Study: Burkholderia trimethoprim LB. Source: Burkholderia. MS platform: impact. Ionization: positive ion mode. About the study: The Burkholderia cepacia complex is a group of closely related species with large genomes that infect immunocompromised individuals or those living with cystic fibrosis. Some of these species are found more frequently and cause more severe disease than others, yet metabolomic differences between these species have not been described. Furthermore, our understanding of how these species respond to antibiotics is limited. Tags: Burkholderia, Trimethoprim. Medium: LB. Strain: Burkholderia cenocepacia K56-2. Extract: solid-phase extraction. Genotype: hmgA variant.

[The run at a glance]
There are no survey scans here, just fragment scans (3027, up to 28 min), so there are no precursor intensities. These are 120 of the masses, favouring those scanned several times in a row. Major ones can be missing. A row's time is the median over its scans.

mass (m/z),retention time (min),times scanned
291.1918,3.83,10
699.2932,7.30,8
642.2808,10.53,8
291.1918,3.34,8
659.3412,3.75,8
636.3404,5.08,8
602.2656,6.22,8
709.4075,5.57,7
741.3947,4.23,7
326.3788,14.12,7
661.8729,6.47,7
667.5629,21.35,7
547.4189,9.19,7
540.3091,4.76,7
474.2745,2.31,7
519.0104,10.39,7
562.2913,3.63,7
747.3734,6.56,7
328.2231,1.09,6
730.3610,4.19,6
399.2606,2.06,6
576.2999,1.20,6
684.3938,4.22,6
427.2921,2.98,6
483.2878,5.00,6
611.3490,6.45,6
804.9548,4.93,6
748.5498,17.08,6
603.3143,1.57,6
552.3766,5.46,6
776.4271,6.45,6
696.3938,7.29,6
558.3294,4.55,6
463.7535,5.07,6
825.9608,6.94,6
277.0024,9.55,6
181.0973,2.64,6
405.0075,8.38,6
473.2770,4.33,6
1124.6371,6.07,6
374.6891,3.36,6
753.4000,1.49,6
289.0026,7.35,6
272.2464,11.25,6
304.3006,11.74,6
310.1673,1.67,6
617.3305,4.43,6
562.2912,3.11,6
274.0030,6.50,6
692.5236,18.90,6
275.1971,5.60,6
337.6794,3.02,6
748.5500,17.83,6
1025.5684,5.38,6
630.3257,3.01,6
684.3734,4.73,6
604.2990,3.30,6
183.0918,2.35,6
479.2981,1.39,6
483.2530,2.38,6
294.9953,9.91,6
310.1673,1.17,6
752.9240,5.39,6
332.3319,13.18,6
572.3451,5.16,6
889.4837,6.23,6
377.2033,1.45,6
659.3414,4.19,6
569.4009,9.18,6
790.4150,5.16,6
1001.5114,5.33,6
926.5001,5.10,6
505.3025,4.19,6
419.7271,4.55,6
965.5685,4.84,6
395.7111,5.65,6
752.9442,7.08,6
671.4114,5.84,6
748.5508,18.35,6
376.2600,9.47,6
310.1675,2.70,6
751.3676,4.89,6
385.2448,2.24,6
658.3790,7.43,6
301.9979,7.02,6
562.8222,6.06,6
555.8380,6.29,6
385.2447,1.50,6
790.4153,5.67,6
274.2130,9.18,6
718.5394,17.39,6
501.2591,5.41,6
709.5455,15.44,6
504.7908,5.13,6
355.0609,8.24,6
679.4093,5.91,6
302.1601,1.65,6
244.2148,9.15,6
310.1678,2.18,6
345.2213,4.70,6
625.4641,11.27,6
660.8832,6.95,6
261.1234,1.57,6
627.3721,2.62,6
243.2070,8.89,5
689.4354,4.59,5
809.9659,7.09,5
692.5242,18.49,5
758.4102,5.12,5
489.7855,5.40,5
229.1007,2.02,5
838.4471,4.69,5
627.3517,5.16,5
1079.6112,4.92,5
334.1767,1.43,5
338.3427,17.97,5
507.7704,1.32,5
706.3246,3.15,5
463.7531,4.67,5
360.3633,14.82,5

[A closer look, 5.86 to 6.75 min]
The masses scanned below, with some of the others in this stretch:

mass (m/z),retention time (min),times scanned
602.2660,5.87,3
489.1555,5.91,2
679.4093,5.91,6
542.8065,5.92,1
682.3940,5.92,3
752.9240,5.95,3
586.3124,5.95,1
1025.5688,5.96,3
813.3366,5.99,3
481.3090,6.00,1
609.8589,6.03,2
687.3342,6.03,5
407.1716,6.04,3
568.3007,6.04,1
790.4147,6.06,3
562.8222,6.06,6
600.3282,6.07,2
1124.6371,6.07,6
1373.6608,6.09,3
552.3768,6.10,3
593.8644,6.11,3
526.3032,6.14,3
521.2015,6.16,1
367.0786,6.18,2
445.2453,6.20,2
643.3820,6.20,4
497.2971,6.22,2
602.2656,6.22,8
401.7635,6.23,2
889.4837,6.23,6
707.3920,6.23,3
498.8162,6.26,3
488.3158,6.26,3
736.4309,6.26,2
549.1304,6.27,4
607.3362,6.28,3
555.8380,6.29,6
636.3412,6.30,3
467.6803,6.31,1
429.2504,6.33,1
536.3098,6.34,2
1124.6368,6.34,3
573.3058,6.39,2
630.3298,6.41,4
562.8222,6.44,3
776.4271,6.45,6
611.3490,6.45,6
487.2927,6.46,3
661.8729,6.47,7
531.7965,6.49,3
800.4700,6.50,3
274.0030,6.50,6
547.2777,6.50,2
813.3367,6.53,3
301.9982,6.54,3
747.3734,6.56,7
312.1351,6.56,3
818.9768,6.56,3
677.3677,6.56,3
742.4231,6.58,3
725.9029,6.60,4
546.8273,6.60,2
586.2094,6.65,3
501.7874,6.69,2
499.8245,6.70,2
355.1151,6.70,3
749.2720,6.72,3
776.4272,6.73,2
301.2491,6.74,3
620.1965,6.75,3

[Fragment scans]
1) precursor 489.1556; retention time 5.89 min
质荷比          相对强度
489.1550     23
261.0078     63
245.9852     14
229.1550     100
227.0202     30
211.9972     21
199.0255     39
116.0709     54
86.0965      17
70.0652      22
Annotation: By mass alone: 116.0709 C5H10NO2+, 86.0965 C5H12N+, 70.0652 C4H8N+. No confident formula. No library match.

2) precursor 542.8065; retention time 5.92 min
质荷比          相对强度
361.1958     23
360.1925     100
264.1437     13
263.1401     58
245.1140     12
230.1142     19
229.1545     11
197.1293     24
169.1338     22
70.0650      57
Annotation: By mass alone: 169.1338 C9H17N2O+, 70.0650 C4H8N+. No confident formula. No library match.

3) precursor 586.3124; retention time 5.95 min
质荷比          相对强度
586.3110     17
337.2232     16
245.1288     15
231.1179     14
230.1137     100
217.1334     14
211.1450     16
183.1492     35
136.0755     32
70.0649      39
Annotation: By mass alone: 136.0755 C8H10NO+, 70.0649 C4H8N+. No confident formula. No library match.

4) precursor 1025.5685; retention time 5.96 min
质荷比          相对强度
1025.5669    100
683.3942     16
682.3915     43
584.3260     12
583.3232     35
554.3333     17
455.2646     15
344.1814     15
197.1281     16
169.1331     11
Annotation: Ion formula probably C50H77N10O13+.
Peaks: 1025.5669 = precursor | 344.1814 = C15H26N3O6+ | 197.1281 = C10H17N2O2+ | 169.1331 = C9H17N2O+

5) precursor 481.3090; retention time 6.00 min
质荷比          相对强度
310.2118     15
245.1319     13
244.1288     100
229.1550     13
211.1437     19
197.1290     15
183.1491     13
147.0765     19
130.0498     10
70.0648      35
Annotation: By mass alone: 147.0765 C5H11N2O3+, 130.0498 C5H8NO3+, 70.0648 C4H8N+. No confident formula. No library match.

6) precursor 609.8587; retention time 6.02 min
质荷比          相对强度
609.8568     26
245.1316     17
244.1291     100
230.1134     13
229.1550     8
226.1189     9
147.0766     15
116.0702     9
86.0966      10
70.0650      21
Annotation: By mass alone: 147.0766 C5H11N2O3+, 116.0702 C5H10NO2+, 86.0966 C5H12N+, 70.0650 C4H8N+. No confident formula. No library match.

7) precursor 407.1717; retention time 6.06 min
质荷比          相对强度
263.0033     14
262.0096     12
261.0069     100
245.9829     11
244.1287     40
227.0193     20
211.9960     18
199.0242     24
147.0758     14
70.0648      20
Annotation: By mass alone: 147.0758 C5H11N2O3+, 70.0648 C4H8N+. No confident formula. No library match.

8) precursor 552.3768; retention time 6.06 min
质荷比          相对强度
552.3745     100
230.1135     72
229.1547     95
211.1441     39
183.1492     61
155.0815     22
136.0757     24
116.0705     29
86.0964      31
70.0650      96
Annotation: Likely formula C28H49N5O6 ([M+H]+, ion C28H50N5O6+). Class: Carboxylic acids and derivatives.
Candidates for C28H49N5O6 [M+H]+, with the chance of each: CC(C)CC(N)C(=O)N1CCCC1C(=O)NC(CC(C)C)C(=O)N1CCCC1C(=O)NC(CC(C)C)C(=O)O: 0.23 | CCC(C)C(N)C(=O)N1CCCC1C(=O)NC(C(=O)N1CCCC1C(=O)NC(C(=O)O)C(C)CC)C(C)CC (in silico): 0.08 | none of these: 0.69
Peaks: 552.3745 = precursor | 230.1135 = C9H16N3O4+ | 229.1547 = C11H21N2O3+ | 211.1441 = C11H19N2O2+ | 155.0815 = C7H11N2O2+ | 136.0757 = C8H10NO+ | 116.0705 = C5H10NO2+ | 86.0964 = C5H12N+ | 70.0650 = C4H8N+

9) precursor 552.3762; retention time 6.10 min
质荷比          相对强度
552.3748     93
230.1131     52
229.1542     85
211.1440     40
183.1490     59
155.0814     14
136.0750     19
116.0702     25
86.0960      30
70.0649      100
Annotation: Likely formula C28H49N5O6 ([M+H]+, ion C28H50N5O6+). Class: Carboxylic acids and derivatives.
Candidates for C28H49N5O6 [M+H]+, with the chance of each: CC(C)CC(N)C(=O)N1CCCC1C(=O)NC(CC(C)C)C(=O)N1CCCC1C(=O)NC(CC(C)C)C(=O)O: 0.23 | CCC(C)C(N)C(=O)N1CCCC1C(=O)NC(C(=O)N1CCCC1C(=O)NC(C(=O)O)C(C)CC)C(C)CC (in silico): 0.08 | none of these: 0.69
Peaks: 552.3748 = precursor | 230.1131 = C9H16N3O4+ | 229.1542 = C11H21N2O3+ | 211.1440 = C11H19N2O2+ | 155.0814 = C7H11N2O2+ | 136.0750 = C8H10NO+ | 116.0702 = C5H10NO2+ | 86.0960 = C5H12N+ | 70.0649 = C4H8N+

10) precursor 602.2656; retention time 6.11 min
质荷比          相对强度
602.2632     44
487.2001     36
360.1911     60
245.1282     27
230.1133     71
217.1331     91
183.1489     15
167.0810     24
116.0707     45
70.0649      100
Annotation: Likely formula C29H39N5O7S ([M+H]+, ion C29H40N5O7S+). Class: Polypeptides.
Candidates for C29H39N5O7S [M+H]+, with the chance of each: CSCCC(NC(=O)C1CCC(=O)N1)C(=O)N1CCCC1C(=O)NC(Cc1ccccc1)C(=O)N1CCCC1C(=O)O (in silico): 0.17 | none of these: 0.83
Peaks: 602.2632 = precursor | 487.2001 = C24H31N4O5S+ | 245.1282 = C14H17N2O2+ | 230.1133 = C9H16N3O4+ | 217.1331 = C13H17N2O+ | 167.0810 = C8H11N2O2+ | 116.0707 = C5H10NO2+ | 70.0649 = C4H8N+

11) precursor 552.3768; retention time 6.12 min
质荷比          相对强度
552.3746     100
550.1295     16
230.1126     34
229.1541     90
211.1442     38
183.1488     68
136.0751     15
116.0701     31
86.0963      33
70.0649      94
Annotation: Likely formula C28H49N5O6 ([M+H]+, ion C28H50N5O6+).
Candidates for C28H49N5O6 [M+H]+, with the chance of each: CC(C)CC(N)C(=O)N1CCCC1C(=O)NC(CC(C)C)C(=O)N1CCCC1C(=O)NC(CC(C)C)C(=O)O: 0.23 | CCC(C)C(N)C(=O)N1CCCC1C(=O)NC(C(=O)N1CCCC1C(=O)NC(C(=O)O)C(C)CC)C(C)CC (in silico): 0.08 | none of these: 0.69
Peaks: 552.3746 = precursor | 230.1126 = C9H16N3O4+ | 229.1541 = C11H21N2O3+ | 211.1442 = C11H19N2O2+ | 136.0751 = C8H10NO+ | 116.0701 = C5H10NO2+ | 86.0963 = C5H12N+ | 70.0649 = C4H8N+

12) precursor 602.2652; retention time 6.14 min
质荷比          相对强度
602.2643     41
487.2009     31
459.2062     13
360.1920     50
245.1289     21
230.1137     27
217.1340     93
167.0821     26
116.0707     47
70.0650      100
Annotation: Likely formula C29H39N5O7S ([M+H]+, ion C29H40N5O7S+).
Candidates for C29H39N5O7S [M+H]+, with the chance of each: CSCCC(NC(=O)C1CCC(=O)N1)C(=O)N1CCCC1C(=O)NC(Cc1ccccc1)C(=O)N1CCCC1C(=O)O (in silico): 0.17 | none of these: 0.83
Peaks: 602.2643 = precursor | 487.2009 = C24H31N4O5S+ | 459.2062 = C23H31N4O4S+ | 245.1289 = C14H17N2O2+ | 230.1137 = C9H16N3O4+ | 217.1340 = C13H17N2O+ | 167.0821 = C8H11N2O2+ | 116.0707 = C5H10NO2+ | 70.0650 = C4H8N+

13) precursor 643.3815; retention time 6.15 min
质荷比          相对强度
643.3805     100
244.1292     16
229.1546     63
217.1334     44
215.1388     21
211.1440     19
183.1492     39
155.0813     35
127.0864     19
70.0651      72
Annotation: Likely formula C33H50N6O7 ([M+H]+, ion C33H51N6O7+). Class: Polypeptides.
Peaks: 643.3805 = precursor | 244.1292 = C10H18N3O4+ | 229.1546 = C11H21N2O3+ | 217.1334 = C13H17N2O+ | 215.1388 = C10H19N2O3+ | 211.1440 = C11H19N2O2+ | 155.0813 = C7H11N2O2+ | 127.0864 = C6H11N2O+ | 70.0651 = C4H8N+

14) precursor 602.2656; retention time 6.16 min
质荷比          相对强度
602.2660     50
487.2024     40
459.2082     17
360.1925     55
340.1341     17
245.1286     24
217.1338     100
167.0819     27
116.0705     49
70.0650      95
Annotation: Likely formula C29H39N5O7S ([M+H]+, ion C29H40N5O7S+). Class: Polypeptides.
Candidates for C29H39N5O7S [M+H]+, with the chance of each: CSCCC(NC(=O)C1CCC(=O)N1)C(=O)N1CCCC1C(=O)NC(Cc1ccccc1)C(=O)N1CCCC1C(=O)O (in silico): 0.17 | none of these: 0.83
Peaks: 602.2660 = precursor | 245.1286 = C14H17N2O2+ | 217.1338 = C13H17N2O+ | 167.0819 = C8H11N2O2+ | 116.0705 = C5H10NO2+ | 70.0650 = C4H8N+

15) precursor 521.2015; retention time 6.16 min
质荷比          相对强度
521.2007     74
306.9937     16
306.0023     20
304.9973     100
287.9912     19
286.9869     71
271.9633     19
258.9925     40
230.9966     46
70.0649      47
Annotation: By mass alone: 70.0649 C4H8N+. No confident formula. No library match.

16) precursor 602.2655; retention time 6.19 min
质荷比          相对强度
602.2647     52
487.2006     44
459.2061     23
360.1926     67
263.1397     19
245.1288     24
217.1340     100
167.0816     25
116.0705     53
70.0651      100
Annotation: Likely formula C29H39N5O7S ([M+H]+, ion C29H40N5O7S+).
Candidates for C29H39N5O7S [M+H]+, with the chance of each: CSCCC(NC(=O)C1CCC(=O)N1)C(=O)N1CCCC1C(=O)NC(Cc1ccccc1)C(=O)N1CCCC1C(=O)O (in silico): 0.17 | none of these: 0.83
Peaks: 602.2647 = precursor | 487.2006 = C24H31N4O5S+ | 459.2061 = C23H31N4O4S+ | 263.1397 = C14H19N2O3+ | 245.1288 = C14H17N2O2+ | 217.1340 = C13H17N2O+ | 167.0816 = C8H11N2O2+ | 116.0705 = C5H10NO2+ | 70.0651 = C4H8N+

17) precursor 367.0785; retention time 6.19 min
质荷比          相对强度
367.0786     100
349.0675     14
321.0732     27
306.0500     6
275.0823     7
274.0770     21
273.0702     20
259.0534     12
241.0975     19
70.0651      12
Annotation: Likely formula C16H18N2O4S2 ([M+H]+, ion C16H19N2O4S2+).
Peaks: 367.0786 = precursor | 349.0675 = C16H17N2O3S2+ (H2O lost) | 321.0732 = C15H17N2O2S2+ (CH2O2 lost) | 274.0770 = C14H14N2O2S+• | 259.0534 = C13H11N2O2S+ | 241.0975 = C14H13N2O2+ | 70.0651 = C4H8N+

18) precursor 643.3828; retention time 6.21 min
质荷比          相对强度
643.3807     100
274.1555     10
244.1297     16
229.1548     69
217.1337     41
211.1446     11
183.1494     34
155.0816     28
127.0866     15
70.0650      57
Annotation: Likely formula C33H50N6O7 ([M+H]+, ion C33H51N6O7+).
Peaks: 643.3807 = precursor | 274.1555 = C15H20N3O2+ | 244.1297 = C10H18N3O4+ | 229.1548 = C11H21N2O3+ | 217.1337 = C13H17N2O+ | 211.1446 = C11H19N2O2+ | 155.0816 = C7H11N2O2+ | 127.0866 = C6H11N2O+ | 70.0650 = C4H8N+

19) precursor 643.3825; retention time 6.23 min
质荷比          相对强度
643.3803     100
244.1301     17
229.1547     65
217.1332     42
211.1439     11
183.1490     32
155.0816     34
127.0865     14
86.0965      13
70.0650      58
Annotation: Likely formula C33H50N6O7 ([M+H]+, ion C33H51N6O7+). Class: Polypeptides.
Peaks: 643.3803 = precursor | 229.1547 = C11H21N2O3+ | 217.1332 = C13H17N2O+ | 211.1439 = C11H19N2O2+ | 155.0816 = C7H11N2O2+ | 127.0865 = C6H11N2O+ | 86.0965 = C5H12N+ | 70.0650 = C4H8N+

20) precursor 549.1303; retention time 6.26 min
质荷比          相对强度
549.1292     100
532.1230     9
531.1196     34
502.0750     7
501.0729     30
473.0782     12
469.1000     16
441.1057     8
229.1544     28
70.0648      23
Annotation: Level 4: C21H21FN8O7S | [M+H]+.
Peaks: 549.1292 = precursor | 531.1196 = C21H20FN8O6S+ (H2O lost) | 501.0729 = C19H14FN8O6S+ | 473.0782 = C18H14FN8O5S+ (C3H8O2 lost) | 469.1000 = C19H14FN8O6+ | 70.0648 = C4H8N+

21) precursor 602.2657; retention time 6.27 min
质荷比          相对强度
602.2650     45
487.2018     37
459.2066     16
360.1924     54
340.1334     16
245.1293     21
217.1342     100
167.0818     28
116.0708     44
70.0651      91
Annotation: Likely formula C29H39N5O7S ([M+H]+, ion C29H40N5O7S+). Class: Polypeptides.
Candidates for C29H39N5O7S [M+H]+, with the chance of each: CSCCC(NC(=O)C1CCC(=O)N1)C(=O)N1CCCC1C(=O)NC(Cc1ccccc1)C(=O)N1CCCC1C(=O)O (in silico): 0.17 | none of these: 0.83
Peaks: 602.2650 = precursor | 459.2066 = C23H31N4O4S+ | 360.1924 = C19H26N3O4+ | 217.1342 = C13H17N2O+ | 167.0818 = C8H11N2O2+ | 116.0708 = C5H10NO2+ | 70.0651 = C4H8N+

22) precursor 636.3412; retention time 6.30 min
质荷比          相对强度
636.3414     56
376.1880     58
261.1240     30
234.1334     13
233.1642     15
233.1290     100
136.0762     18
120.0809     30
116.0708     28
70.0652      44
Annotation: Likely formula C34H45N5O7 ([M+H]+, ion C34H46N5O7+).
Candidates for C34H45N5O7 [M+H]+, with the chance of each: CCC(C)C(NC(=O)C(N)Cc1ccccc1)C(=O)N1CCCC1C(=O)NC(Cc1ccc(O)cc1)C(=O)N1CCCC1C(=O)O (in silico): 0.07 | CC(C)CC(NC(=O)C(N)Cc1ccccc1)C(=O)N1CCCC1C(=O)NC(Cc1ccc(O)cc1)C(=O)N1CCCC1C(=O)O (in silico): 0.03 | none of these: 0.90
Peaks: 636.3414 = precursor | 261.1240 = C14H17N2O3+ | 233.1642 = C14H21N2O+ | 233.1290 = C13H17N2O2+ | 136.0762 = C8H10NO+ | 120.0809 = C8H10N+ | 116.0708 = C5H10NO2+ | 70.0652 = C4H8N+

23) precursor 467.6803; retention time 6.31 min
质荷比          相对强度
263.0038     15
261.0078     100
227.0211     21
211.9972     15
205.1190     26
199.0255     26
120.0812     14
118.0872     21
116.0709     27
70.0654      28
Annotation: By mass alone: 120.0812 C8H10N+, 116.0709 C5H10NO2+, 70.0654 C4H8N+. No confident formula. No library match.

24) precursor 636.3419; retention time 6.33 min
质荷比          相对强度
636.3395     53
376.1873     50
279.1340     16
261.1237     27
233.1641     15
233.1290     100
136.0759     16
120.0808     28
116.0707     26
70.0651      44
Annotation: Likely formula C34H45N5O7 ([M+H]+, ion C34H46N5O7+).
Candidates for C34H45N5O7 [M+H]+, with the chance of each: CCC(C)C(NC(=O)C(N)Cc1ccccc1)C(=O)N1CCCC1C(=O)NC(Cc1ccc(O)cc1)C(=O)N1CCCC1C(=O)O (in silico): 0.07 | CC(C)CC(NC(=O)C(N)Cc1ccccc1)C(=O)N1CCCC1C(=O)NC(Cc1ccc(O)cc1)C(=O)N1CCCC1C(=O)O (in silico): 0.03 | none of these: 0.90
Peaks: 636.3395 = precursor | 376.1873 = C19H26N3O5+ | 279.1340 = C14H19N2O4+ | 261.1237 = C14H17N2O3+ | 233.1641 = C14H21N2O+ | 233.1290 = C13H17N2O2+ | 136.0759 = C8H10NO+ | 120.0808 = C8H10N+ | 116.0707 = C5H10NO2+ | 70.0651 = C4H8N+

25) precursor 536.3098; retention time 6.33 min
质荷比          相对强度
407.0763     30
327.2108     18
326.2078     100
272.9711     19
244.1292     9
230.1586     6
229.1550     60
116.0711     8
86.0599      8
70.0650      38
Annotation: Likely formula C26H41N5O7 ([M+H]+, ion C26H42N5O7+). Class: Polypeptides.
Candidates for C26H41N5O7 [M+H]+, with the chance of each: CC(C)CC(NC(=O)C1CCCN1C(=O)C1CCCN1C(=O)C(NC(=O)C1CCC(=O)N1)C(C)C)C(=O)O (in silico): 0.08 | CCC(C)C(NC(=O)C1CCCN1C(=O)C1CCCN1C(=O)C(NC(=O)C1CCC(=O)N1)C(C)C)C(=O)O (in silico): 0.05 | none of these: 0.87
Peaks: 326.2078 = C16H28N3O4+ | 244.1292 = C10H18N3O4+ | 229.1550 = C11H21N2O3+ | 116.0711 = C5H10NO2+ | 86.0599 = C4H8NO+ | 70.0650 = C4H8N+

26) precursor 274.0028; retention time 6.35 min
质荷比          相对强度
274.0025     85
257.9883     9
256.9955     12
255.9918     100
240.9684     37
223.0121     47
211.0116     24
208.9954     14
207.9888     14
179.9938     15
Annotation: Likely formula C10H11NO2S3 ([M+H]+, ion C10H12NO2S3+).
Peaks: 274.0025 = precursor | 255.9918 = C10H10NOS3+ (H2O lost) | 240.9684 = C9H7NOS3+• | 223.0121 = C10H9NOS2+• | 211.0116 = C9H9NOS2+• | 208.9954 = C9H7NOS2+• | 207.9888 = C9H6NOS2+ | 179.9938 = C8H6NS2+ (C2H6O2S lost)

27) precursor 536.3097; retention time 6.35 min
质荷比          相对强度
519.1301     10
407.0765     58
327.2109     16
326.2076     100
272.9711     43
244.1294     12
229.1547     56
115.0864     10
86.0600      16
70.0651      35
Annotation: Likely formula C26H41N5O7 ([M+H]+, ion C26H42N5O7+). Class: Polypeptides. This scan alone may not settle the call.
Candidates for C26H41N5O7 [M+H]+, with the chance of each: CC(C)CC(NC(=O)C1CCCN1C(=O)C1CCCN1C(=O)C(NC(=O)C1CCC(=O)N1)C(C)C)C(=O)O (in silico): 0.07 | CCC(C)C(NC(=O)C1CCCN1C(=O)C1CCCN1C(=O)C(NC(=O)C1CCC(=O)N1)C(C)C)C(=O)O (in silico): 0.04 | none of these: 0.89
Peaks: 326.2076 = C16H28N3O4+ | 244.1294 = C10H18N3O4+ | 229.1547 = C11H21N2O3+ | 115.0864 = C5H11N2O+ | 86.0600 = C4H8NO+ | 70.0651 = C4H8N+

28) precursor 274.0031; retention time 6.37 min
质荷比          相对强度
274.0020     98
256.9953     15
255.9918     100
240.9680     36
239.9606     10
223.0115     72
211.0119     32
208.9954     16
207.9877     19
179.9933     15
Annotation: Likely formula C10H11NO2S3 ([M+H]+, ion C10H12NO2S3+).
Peaks: 274.0020 = precursor | 255.9918 = C10H10NOS3+ (H2O lost) | 240.9680 = C9H7NOS3+• | 239.9606 = C9H6NOS3+ | 223.0115 = C10H9NOS2+• | 211.0119 = C9H9NOS2+• | 208.9954 = C9H7NOS2+• | 207.9877 = C9H6NOS2+ | 179.9933 = C8H6NS2+ (C2H6O2S lost)

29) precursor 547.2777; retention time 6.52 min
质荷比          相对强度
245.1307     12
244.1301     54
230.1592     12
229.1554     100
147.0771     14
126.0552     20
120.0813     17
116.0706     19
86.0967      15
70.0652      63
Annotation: Ion formula probably C27H39N4O8+.
Peaks: 229.1554 = C11H21N2O3+ | 147.0771 = C5H11N2O3+ | 126.0552 = C6H8NO2+ | 120.0813 = C8H10N+ | 116.0706 = C5H10NO2+ | 86.0967 = C5H12N+ | 70.0652 = C4H8N+

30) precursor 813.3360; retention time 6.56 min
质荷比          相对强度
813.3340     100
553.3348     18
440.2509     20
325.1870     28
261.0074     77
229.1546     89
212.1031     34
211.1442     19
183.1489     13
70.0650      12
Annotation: By mass alone: 70.0650 C4H8N+. No confident formula. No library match.

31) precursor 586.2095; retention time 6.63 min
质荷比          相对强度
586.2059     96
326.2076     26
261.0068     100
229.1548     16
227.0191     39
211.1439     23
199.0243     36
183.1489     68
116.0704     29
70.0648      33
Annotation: By mass alone: 116.0704 C5H10NO2+, 70.0648 C4H8N+. No confident formula. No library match.

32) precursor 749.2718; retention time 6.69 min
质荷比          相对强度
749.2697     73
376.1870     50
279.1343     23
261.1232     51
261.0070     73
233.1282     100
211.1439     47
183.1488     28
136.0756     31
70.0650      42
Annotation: By mass alone: 136.0756 C8H10NO+, 70.0650 C4H8N+. No confident formula. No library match.

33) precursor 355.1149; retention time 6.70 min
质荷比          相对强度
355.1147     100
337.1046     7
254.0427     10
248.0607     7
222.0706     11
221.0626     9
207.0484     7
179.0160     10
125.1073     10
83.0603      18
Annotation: Probably not a sample metabolite as such: calcium adduct ion, CaC18H23N2OS+.

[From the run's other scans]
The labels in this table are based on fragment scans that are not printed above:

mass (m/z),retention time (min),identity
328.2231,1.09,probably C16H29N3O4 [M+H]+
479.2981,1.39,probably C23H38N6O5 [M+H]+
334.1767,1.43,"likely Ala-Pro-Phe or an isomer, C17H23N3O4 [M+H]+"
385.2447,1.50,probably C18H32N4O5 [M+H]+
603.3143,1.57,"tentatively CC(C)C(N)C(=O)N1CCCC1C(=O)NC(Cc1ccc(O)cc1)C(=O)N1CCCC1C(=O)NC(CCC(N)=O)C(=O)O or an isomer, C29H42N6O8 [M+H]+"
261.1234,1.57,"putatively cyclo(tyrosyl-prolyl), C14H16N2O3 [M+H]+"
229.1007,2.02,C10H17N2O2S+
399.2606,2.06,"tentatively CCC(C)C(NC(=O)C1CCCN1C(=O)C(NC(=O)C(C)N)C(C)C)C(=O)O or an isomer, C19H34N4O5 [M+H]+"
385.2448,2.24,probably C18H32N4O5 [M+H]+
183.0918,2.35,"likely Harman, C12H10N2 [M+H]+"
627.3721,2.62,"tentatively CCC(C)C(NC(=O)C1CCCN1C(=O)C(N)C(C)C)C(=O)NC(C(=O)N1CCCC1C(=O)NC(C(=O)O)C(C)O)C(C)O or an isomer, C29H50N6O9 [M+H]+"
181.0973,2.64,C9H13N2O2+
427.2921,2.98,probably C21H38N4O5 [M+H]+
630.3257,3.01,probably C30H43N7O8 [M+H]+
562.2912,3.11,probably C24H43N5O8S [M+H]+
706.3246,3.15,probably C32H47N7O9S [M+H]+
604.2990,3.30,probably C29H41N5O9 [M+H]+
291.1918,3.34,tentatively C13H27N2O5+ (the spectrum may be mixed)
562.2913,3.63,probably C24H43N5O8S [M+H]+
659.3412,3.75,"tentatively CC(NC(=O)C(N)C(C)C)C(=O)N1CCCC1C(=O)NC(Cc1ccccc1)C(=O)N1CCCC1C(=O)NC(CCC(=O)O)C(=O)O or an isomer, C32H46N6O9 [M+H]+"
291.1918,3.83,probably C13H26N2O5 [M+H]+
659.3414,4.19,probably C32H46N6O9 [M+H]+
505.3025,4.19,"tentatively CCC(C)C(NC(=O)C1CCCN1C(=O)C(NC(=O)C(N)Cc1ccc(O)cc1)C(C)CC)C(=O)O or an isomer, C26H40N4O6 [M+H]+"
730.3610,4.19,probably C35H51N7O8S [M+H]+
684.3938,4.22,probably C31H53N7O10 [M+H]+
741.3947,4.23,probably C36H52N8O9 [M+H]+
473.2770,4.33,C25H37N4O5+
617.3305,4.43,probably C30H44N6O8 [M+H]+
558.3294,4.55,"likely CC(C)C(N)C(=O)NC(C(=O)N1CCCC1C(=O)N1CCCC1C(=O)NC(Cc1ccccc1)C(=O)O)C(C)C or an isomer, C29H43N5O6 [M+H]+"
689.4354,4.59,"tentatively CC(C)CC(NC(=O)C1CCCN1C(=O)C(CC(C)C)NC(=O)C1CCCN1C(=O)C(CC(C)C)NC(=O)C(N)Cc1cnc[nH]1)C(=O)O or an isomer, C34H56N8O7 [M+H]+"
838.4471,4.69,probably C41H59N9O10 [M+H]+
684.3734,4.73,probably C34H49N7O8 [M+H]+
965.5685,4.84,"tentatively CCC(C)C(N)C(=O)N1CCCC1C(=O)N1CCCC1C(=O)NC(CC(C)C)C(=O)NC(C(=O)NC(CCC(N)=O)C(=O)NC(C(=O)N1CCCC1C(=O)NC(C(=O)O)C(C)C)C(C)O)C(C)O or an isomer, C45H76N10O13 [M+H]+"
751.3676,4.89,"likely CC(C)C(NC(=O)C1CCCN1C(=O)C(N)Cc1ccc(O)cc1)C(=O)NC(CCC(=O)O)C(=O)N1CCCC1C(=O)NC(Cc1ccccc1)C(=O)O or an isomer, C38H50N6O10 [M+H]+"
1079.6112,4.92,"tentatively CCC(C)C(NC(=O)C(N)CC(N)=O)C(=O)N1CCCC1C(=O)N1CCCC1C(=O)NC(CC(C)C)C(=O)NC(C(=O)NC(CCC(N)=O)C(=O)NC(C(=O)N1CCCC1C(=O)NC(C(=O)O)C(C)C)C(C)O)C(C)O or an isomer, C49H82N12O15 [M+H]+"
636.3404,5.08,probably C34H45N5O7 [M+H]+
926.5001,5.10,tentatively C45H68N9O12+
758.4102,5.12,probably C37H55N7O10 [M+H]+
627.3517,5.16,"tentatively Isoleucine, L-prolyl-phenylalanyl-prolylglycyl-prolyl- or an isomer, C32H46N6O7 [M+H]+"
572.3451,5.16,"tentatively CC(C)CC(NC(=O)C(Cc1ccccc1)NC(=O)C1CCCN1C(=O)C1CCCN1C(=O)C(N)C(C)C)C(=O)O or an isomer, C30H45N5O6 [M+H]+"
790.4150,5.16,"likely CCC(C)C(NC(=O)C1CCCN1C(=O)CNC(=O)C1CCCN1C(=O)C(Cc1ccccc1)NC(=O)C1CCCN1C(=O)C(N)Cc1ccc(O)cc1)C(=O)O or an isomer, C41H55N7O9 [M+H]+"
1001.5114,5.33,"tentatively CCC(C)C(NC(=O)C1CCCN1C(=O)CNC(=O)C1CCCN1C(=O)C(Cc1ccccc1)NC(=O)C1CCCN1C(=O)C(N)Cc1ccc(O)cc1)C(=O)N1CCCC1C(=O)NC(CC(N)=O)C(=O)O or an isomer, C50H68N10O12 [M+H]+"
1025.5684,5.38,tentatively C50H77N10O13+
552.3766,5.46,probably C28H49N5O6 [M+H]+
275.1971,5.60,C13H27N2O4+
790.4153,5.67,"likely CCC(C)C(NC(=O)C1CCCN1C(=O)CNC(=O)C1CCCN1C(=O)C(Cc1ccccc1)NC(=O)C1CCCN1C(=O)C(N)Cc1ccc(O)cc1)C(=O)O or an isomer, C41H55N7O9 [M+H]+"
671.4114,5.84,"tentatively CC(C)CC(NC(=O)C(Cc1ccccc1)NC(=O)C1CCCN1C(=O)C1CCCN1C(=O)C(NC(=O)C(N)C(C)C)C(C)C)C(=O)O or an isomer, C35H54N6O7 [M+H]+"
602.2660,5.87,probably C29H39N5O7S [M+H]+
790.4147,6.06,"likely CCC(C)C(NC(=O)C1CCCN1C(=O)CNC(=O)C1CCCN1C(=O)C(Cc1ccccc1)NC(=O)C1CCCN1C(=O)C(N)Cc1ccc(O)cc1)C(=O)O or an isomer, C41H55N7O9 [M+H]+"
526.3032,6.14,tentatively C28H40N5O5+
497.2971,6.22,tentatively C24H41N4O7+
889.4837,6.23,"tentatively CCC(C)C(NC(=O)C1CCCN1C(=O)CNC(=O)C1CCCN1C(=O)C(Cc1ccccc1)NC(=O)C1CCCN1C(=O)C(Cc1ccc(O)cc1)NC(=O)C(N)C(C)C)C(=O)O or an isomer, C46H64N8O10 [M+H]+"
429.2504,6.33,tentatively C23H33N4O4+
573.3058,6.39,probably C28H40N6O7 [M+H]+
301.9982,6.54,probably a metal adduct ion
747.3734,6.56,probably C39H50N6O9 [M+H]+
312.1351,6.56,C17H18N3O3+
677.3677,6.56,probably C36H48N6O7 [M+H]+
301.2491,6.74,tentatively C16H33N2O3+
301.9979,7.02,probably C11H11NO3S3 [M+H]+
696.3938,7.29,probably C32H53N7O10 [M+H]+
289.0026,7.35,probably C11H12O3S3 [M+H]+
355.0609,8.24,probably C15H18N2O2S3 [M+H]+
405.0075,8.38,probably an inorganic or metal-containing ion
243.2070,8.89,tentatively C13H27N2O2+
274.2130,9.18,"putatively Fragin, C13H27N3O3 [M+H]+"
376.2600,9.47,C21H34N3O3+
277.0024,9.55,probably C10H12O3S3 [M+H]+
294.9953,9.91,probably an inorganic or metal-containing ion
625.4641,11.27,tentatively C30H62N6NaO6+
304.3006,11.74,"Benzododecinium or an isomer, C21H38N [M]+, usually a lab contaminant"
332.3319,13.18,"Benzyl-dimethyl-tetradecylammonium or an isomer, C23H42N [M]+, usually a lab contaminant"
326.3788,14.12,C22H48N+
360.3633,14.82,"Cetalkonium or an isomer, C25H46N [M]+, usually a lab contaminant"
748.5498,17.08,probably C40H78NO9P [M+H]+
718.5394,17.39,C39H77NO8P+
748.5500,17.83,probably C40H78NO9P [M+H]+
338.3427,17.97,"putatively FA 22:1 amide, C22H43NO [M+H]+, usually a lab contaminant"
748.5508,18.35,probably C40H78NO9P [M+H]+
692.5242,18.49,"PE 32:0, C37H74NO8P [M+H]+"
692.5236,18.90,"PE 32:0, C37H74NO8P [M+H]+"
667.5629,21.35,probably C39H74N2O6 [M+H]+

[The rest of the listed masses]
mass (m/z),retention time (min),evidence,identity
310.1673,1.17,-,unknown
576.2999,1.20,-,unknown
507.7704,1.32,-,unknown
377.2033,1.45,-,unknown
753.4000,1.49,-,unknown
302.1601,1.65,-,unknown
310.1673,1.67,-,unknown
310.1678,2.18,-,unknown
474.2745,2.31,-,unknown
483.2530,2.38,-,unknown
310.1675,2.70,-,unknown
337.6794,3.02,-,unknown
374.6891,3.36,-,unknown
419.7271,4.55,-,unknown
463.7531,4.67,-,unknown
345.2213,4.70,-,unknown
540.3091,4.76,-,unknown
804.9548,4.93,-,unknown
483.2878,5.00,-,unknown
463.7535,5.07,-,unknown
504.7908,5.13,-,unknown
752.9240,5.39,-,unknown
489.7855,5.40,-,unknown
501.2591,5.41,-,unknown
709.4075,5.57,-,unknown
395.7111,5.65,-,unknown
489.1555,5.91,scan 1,unknown
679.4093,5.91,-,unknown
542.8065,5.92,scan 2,unknown
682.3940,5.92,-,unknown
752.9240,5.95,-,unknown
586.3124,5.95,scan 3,unknown
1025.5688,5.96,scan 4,tentatively C50H77N10O13+
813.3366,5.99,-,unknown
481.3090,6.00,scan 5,unknown
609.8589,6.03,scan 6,unknown
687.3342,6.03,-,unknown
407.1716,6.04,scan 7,unknown
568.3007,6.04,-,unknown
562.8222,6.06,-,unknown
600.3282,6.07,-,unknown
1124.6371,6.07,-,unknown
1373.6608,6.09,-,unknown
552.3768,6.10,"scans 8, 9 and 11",probably C28H49N5O6 [M+H]+
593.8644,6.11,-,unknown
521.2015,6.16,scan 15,unknown
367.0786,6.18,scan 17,probably C16H18N2O4S2 [M+H]+
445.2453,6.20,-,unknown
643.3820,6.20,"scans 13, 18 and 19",probably C33H50N6O7 [M+H]+
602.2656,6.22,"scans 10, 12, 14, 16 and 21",probably C29H39N5O7S [M+H]+
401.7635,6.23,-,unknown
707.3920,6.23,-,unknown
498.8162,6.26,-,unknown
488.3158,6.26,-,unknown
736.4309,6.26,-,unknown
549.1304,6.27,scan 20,probably C21H21FN8O7S [M+H]+
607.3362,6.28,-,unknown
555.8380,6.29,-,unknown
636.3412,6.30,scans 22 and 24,probably C34H45N5O7 [M+H]+
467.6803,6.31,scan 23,unknown
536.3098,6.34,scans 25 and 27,probably C26H41N5O7 [M+H]+
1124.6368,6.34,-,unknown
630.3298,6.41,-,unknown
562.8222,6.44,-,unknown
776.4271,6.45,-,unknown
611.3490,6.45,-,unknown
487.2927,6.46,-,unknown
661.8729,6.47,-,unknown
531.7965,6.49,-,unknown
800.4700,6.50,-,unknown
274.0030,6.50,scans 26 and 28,probably C10H11NO2S3 [M+H]+
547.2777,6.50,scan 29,tentatively C27H39N4O8+
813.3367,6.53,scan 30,unknown
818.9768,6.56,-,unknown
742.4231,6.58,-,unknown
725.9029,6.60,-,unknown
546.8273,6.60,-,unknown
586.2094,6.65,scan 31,unknown
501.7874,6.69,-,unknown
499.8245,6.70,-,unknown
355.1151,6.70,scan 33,probably a calcium adduct ion
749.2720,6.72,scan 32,unknown
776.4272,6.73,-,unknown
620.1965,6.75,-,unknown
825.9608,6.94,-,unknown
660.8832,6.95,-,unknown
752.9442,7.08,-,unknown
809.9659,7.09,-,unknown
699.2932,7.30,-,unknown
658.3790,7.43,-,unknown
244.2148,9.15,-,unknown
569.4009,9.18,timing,probably [2M+Na]+ of the molecule that gives 274.2130 (putatively Fragin)
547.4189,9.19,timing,probably [2M+H]+ of the molecule that gives 274.2130 (putatively Fragin)
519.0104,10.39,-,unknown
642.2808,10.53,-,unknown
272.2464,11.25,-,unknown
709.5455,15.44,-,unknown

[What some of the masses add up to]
- At 9.18 min, 3 masses probably come from one molecule, putatively Fragin (C13H27N3O3): 274.2130 [M+H]+, 547.4189 [2M+H]+ and 569.4009 [2M+Na]+.